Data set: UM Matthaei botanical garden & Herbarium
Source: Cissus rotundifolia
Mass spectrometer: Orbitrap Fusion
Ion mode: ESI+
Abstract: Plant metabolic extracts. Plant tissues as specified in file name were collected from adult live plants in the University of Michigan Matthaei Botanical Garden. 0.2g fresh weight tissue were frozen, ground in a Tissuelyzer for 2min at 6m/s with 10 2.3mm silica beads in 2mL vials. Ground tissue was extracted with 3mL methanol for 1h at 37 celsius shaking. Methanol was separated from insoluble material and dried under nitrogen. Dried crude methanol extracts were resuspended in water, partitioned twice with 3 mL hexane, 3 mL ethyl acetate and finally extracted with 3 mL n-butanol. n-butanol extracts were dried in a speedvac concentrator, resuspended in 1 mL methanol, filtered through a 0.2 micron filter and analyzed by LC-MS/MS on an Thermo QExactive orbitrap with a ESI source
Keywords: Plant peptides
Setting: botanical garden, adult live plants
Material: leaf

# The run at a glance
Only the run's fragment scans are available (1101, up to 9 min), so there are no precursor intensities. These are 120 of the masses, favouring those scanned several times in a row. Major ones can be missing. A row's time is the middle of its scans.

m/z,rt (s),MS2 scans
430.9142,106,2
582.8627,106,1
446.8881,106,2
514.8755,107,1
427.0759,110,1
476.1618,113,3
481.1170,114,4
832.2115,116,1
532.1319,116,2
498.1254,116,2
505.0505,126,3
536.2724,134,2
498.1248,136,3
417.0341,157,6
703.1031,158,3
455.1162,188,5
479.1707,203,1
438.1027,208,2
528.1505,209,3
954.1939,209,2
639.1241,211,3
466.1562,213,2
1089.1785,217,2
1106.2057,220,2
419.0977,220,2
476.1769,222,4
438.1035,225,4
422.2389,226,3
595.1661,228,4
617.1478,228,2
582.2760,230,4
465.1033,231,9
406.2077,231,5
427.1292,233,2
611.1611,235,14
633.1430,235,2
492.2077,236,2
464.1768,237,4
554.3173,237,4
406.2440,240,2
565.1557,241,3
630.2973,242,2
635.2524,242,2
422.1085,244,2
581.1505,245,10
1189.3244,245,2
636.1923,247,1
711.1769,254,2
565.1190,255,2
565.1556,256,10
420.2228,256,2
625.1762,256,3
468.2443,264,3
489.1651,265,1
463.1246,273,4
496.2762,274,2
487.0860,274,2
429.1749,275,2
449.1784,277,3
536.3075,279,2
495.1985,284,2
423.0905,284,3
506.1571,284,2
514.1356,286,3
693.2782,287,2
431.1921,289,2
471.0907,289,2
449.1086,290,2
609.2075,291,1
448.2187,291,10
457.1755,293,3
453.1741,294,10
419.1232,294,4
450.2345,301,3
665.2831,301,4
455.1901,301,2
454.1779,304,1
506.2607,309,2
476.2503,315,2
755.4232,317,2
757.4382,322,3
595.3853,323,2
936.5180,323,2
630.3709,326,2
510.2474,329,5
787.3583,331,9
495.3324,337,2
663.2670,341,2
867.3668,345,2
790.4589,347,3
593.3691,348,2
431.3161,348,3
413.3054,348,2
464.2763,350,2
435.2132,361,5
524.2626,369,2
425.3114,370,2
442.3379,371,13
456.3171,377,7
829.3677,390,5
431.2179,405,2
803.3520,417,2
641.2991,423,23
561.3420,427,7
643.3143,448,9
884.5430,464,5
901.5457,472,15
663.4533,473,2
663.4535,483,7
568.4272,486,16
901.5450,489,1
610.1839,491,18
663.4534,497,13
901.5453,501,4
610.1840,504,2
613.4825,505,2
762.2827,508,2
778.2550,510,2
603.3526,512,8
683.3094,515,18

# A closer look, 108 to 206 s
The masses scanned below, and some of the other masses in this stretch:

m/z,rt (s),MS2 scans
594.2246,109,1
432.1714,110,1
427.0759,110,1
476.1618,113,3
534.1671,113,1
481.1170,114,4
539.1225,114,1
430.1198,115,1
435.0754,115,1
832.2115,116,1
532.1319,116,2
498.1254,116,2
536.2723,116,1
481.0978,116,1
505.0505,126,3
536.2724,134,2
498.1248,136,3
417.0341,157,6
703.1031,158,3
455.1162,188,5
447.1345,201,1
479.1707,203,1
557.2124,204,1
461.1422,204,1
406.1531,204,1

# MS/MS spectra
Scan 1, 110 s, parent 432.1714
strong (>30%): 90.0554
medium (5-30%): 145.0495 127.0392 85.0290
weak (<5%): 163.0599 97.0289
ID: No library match. Ranked ion formulas (unconfirmed): C15H30NO13+ 0.89. Assuming C15H30NO13+: peaks explained: 145.0495 C6H9O4+, 127.0392 C6H7O3+, 85.0290 C4H5O2+.

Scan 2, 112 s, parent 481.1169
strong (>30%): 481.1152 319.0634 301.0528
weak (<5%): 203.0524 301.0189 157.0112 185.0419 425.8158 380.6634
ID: C16H26NaO15+; most likely C16H26O15 as [M+Na]+. No structure assigned. (p = 0.96).
Peak assignments:
  481.1152: C16H26NaO15+ precursor
  319.0634: C10H16NaO10+
  301.0528: C10H14NaO9+
  203.0524: C6H12NaO6+

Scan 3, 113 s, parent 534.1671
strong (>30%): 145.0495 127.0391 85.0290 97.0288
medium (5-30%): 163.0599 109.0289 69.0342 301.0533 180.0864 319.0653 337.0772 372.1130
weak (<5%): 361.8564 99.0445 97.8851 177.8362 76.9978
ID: C18H32NO17+; most likely C18H28O17 as [M+NH4]+. No structure assigned. (p = 0.98).
Peak assignments:
  372.1130: C12H22NO12+
  337.0772: C12H17O11+
  180.0864: C6H14NO5+
  163.0599: C6H11O5+
  145.0495: C6H9O4+
  127.0391: C6H7O3+
  109.0289: C6H5O2+
  97.0288: C5H5O2+
  85.0290: C4H5O2+
  69.0342: C4H5O+
Possible structures for C18H28O17 [M+NH4]+ (probability):
  O=C(O)CC(O)(CC(=O)OCC1OC(OC2(CO)OC(CO)C(O)C2O)C(O)C(O)C1O)C(=O)O, p=13%
  O=C(O)CC(O)(CC(=O)OC1C(O)C(CO)OC1(CO)OC1OC(CO)C(O)C(O)C1O)C(=O)O, p=6%
  O=C(O)CC(O)(CC(=O)OC1C(OC2C(CO)OC(O)C(O)C2O)OC(CO)C(O)C1O)C(=O)O, p=5%
  O=C(O)CC(O)(CC(=O)OCC1(OC2OC(CO)C(O)C(O)C2O)OC(CO)C(O)C1O)C(=O)O, p=5%
  O=C(O)CC(O)(CC(=O)OC1C(O)C(CO)OC(OC2OC(CO)C(O)C(O)C2O)C1O)C(=O)O, p=5%
  none of these, p=66%

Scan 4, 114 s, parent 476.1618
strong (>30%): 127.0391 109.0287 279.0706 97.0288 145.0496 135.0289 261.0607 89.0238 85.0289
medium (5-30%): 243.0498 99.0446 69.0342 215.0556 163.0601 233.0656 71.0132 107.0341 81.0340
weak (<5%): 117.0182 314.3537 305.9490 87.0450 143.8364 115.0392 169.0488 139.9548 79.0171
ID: Comes out with scan 2, and the two masses fit one molecule, C16H26O15, as [M+Na]+ there and [M+NH4]+ here. That would make the ion C16H30NO15+.
Peak assignments:
  279.0706: C10H15O9+
  261.0607: C10H13O8+
  243.0498: C10H11O7+
  233.0656: C9H13O7+
  215.0556: C9H11O6+
  163.0601: C6H11O5+
  145.0496: C6H9O4+
  135.0289: C4H7O5+
  127.0391: C6H7O3+
  117.0182: C4H5O4+
  109.0287: C6H5O2+
  107.0341: C3H7O4+
  99.0446: C5H7O2+
  97.0288: C5H5O2+
  89.0238: C3H5O3+
  85.0289: C4H5O2+
  81.0340: C5H5O+
  71.0132: C3H3O2+
  69.0342: C4H5O+
Possible structures for C16H26O15 [M+NH4]+ (probability):
  O=C(O)CC(O)C(=O)OCC1OC(O)C(O)C(O)C1OC1OC(CO)C(O)C(O)C1O, p=11%
  O=C(O)CC(O)C(=O)OCC1(OC2OC(CO)C(O)C(O)C2O)OC(CO)C(O)C1O, p=5%
  O=C(O)CC(O)C(=O)OCC1OC(OC2(CO)OC(CO)C(O)C2O)C(O)C(O)C1O (in silico), p=4%
  none of these, p=80%

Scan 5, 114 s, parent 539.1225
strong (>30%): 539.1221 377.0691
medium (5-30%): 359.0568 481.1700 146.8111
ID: Elutes with scan 3, and together they fit one molecule, C18H28O17, as [M+NH4]+ there and [M+Na]+ here. The ion is then C18H28NaO17+.
Peak assignments:
  539.1221: C18H28NaO17+ precursor
  377.0691: C12H18NaO12+
Possible structures for C18H28O17 [M+Na]+ (probability):
  O=C(O)CC(O)(CC(=O)OCC1OC(OC2(CO)OC(CO)C(O)C2O)C(O)C(O)C1O)C(=O)O, p=18%
  O=C1OC(C(O)C2(O)OC(COC3OC(CO)C(O)C(O)C3O)C(O)C(O)C2O)C(=O)OC1CO, p=6%
  none of these, p=76%

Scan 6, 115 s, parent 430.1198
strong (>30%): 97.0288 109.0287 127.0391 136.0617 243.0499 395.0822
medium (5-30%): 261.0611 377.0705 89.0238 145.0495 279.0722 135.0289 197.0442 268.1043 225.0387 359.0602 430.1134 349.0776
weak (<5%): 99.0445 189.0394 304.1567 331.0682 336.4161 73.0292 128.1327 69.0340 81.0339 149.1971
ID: Ion formula probably C14H24NO14+. Another ion of the same compound would help confirm this. (p = 0.70).
Peak assignments:
  395.0822: C14H19O13+ (loss of H2O + NH3)
  377.0705: C14H17O12+ (loss of 2 H2O + NH3)
  359.0602: C14H15O11+
  349.0776: C13H17O11+
  279.0722: C10H15O9+
  261.0611: C10H13O8+
  225.0387: C10H9O6+
  197.0442: C9H9O5+
  145.0495: C6H9O4+
  135.0289: C4H7O5+
  127.0391: C6H7O3+
  109.0287: C6H5O2+
  99.0445: C5H7O2+
  97.0288: C5H5O2+
  89.0238: C3H5O3+

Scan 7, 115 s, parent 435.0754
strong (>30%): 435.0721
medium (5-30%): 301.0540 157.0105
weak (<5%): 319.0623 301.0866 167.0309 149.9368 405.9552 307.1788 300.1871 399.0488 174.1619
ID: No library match. No confident formula.

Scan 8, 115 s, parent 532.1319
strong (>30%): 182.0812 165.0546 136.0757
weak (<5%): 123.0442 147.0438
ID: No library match. Ranked ion formulas (unconfirmed): C21H26NO15+ 0.44. By mass alone: 136.0757 C8H10NO+.

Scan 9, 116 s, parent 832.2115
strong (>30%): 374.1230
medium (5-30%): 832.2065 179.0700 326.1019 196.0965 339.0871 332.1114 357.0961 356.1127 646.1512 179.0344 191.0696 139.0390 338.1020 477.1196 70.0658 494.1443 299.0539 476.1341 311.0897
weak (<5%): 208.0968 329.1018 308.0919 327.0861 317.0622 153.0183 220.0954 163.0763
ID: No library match. No confident formula. By mass alone: 139.0390 C7H7O3+, 70.0658 C4H8N+.

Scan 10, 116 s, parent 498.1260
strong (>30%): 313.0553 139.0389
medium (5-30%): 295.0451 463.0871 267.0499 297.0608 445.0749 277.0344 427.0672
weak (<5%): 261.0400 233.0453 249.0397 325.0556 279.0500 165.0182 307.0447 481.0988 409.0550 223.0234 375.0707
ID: C21H24NO13+; most likely C21H20O13 as [M+NH4]+. No structure assigned. (p = 0.98).
Peak assignments:
  463.0871: C21H19O12+ (loss of H2O + NH3)
  427.0672: C21H15O10+
  313.0553: C13H13O9+
  297.0608: C13H13O8+
  295.0451: C13H11O8+
  277.0344: C13H9O7+
  267.0499: C12H11O7+
  261.0400: C13H9O6+
  233.0453: C12H9O5+
  139.0389: C7H7O3+
Possible structures for C21H20O13 [M+NH4]+ (probability):
  O=C1OC(C(O)CO)C2(O)Oc3cc(O)c4c(c3C12O)OC(c1cc(O)c(O)c(O)c1)C(O)C4, p=49%
  O=C1OC(C(O)COc2c(O)cc(O)c3c2OC(c2cc(O)c(O)c(O)c2)C(O)C3)C(O)=C1O, p=9%
  none of these, p=42%

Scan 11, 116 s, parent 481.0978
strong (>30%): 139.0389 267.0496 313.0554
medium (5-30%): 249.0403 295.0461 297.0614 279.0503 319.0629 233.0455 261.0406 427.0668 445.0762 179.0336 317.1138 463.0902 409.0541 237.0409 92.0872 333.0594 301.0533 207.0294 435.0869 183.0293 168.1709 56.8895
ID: Comes out with scan 10, and together they fit one molecule, C21H20O13, as [M+NH4]+ there and [M+H]+ here. The ion is then C21H21O13+.
Peak assignments:
  445.0762: C21H17O11+ (loss of 2 H2O)
  427.0668: C21H15O10+ (loss of 3 H2O)
  409.0541: C21H13O9+
  313.0554: C13H13O9+
  297.0614: C13H13O8+
  295.0461: C13H11O8+
  279.0503: C13H11O7+
  267.0496: C12H11O7+
  261.0406: C13H9O6+
  249.0403: C12H9O6+
  233.0455: C12H9O5+
  207.0294: C10H7O5+
  183.0293: C8H7O5+
  179.0336: C9H7O4+
  139.0389: C7H7O3+
Possible structures for C21H20O13 [M+H]+ (probability):
  O=C1OC(C(O)CO)C2(O)Oc3cc(O)c4c(c3C12O)OC(c1cc(O)c(O)c(O)c1)C(O)C4, p=45%
  O=C1OC(C(O)COc2c(O)cc(O)c3c2OC(c2cc(O)c(O)c(O)c2)C(O)C3)C(O)=C1O, p=3%
  none of these, p=52%

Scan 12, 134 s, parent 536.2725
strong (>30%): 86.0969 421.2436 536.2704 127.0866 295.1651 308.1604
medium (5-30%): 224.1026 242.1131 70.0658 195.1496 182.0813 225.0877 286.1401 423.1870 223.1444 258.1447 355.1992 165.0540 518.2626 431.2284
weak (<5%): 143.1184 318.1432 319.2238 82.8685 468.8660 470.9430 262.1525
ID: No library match. Ranked ion formulas (unconfirmed): C25H38N5O8+ 0.19. By mass alone: 127.0866 C6H11N2O+, 86.0969 C5H12N+, 70.0658 C4H8N+.

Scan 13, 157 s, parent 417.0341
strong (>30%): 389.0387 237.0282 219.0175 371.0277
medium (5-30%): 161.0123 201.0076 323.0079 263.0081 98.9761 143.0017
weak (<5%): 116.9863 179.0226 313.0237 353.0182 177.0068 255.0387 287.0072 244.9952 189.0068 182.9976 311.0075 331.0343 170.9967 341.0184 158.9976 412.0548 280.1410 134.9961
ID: Reads as metal adduct ion. (p = 0.73)

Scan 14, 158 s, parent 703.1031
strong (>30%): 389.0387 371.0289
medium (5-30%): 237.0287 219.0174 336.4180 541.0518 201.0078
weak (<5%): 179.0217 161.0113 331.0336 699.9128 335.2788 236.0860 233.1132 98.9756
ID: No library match. No confident formula.

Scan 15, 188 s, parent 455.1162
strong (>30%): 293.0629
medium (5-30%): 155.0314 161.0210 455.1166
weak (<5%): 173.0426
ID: C18H24NaO12+; most likely C18H24O12 as [M+Na]+. No structure assigned. (p = 0.99).
Peak assignments:
  455.1166: C18H24NaO12+ precursor
  293.0629: C12H14NaO7+
  161.0210: C7H6NaO3+
  155.0314: C5H8NaO4+

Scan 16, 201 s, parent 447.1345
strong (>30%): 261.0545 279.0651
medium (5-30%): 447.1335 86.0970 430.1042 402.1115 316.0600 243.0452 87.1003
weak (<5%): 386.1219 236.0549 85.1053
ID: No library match. Ranked ion formulas (unconfirmed): C28H19N2O4+ 0.73; C20H23N4O6S+ 0.26. Assuming C28H19N2O4+: assigned product ions: 402.1115 C27H16NO3+, 316.0600 C19H10NO4+, 279.0651 C17H11O4+, 261.0545 C17H9O3+.

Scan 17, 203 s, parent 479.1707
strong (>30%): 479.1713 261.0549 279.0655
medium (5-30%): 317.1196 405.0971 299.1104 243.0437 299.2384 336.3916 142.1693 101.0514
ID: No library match. Ranked ion formulas (unconfirmed): C22H32NaO8S+ 0.31.

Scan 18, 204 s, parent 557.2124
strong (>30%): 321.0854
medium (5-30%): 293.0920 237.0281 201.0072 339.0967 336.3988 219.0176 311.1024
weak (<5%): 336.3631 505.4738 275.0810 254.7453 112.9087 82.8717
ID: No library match. Ranked ion formulas (unconfirmed): C24H39NaO11P+ 0.37; C19H43O14P2+ 0.28.

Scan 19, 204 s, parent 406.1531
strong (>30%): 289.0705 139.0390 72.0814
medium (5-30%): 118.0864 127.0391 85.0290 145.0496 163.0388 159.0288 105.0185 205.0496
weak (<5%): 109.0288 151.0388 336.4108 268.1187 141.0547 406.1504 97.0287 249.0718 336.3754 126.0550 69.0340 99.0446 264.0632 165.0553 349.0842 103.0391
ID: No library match. No confident formula. By mass alone: 139.0390 C7H7O3+, 127.0391 C6H7O3+, 118.0864 C5H12NO2+, 105.0185 C3H5O4+, 85.0290 C4H5O2+, 72.0814 C4H10N+.

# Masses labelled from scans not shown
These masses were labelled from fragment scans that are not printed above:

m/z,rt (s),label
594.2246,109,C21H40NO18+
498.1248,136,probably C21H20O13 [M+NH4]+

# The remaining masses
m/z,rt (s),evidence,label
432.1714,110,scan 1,no label
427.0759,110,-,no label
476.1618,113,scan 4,probably C16H26O15 [M+NH4]+
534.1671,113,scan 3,probably C18H28O17 [M+NH4]+
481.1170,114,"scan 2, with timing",probably [M+Na]+ of the molecule that gives 476.1618 (C16H26O15)
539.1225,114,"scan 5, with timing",probably [M+Na]+ of the molecule that gives 534.1671 (C18H28O17)
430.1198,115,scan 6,tentatively C14H24NO14+
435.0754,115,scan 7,no label
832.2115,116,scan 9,no label
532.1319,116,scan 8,no label
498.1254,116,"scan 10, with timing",probably [M+NH4]+ of the molecule that gives 481.0978 (C21H20O13)
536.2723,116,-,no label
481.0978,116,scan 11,probably C21H20O13 [M+H]+
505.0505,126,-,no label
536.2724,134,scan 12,no label
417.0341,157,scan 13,probably a metal adduct ion
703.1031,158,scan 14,no label
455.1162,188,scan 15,probably C18H24O12 [M+Na]+
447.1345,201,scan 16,no label
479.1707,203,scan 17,no label
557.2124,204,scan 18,no label
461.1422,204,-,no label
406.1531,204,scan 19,no label

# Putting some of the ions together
- At 113 s, 2 masses probably come from one molecule, C16H26O15: 476.1618 [M+NH4]+ and 481.1170 [M+Na]+.
- At 113 s, 2 masses probably come from one molecule, C18H28O17: 534.1671 [M+NH4]+ and 539.1225 [M+Na]+.
- At 116 s, 2 masses probably come from one molecule, C21H20O13: 481.0978 [M+H]+ and 498.1254 [M+NH4]+.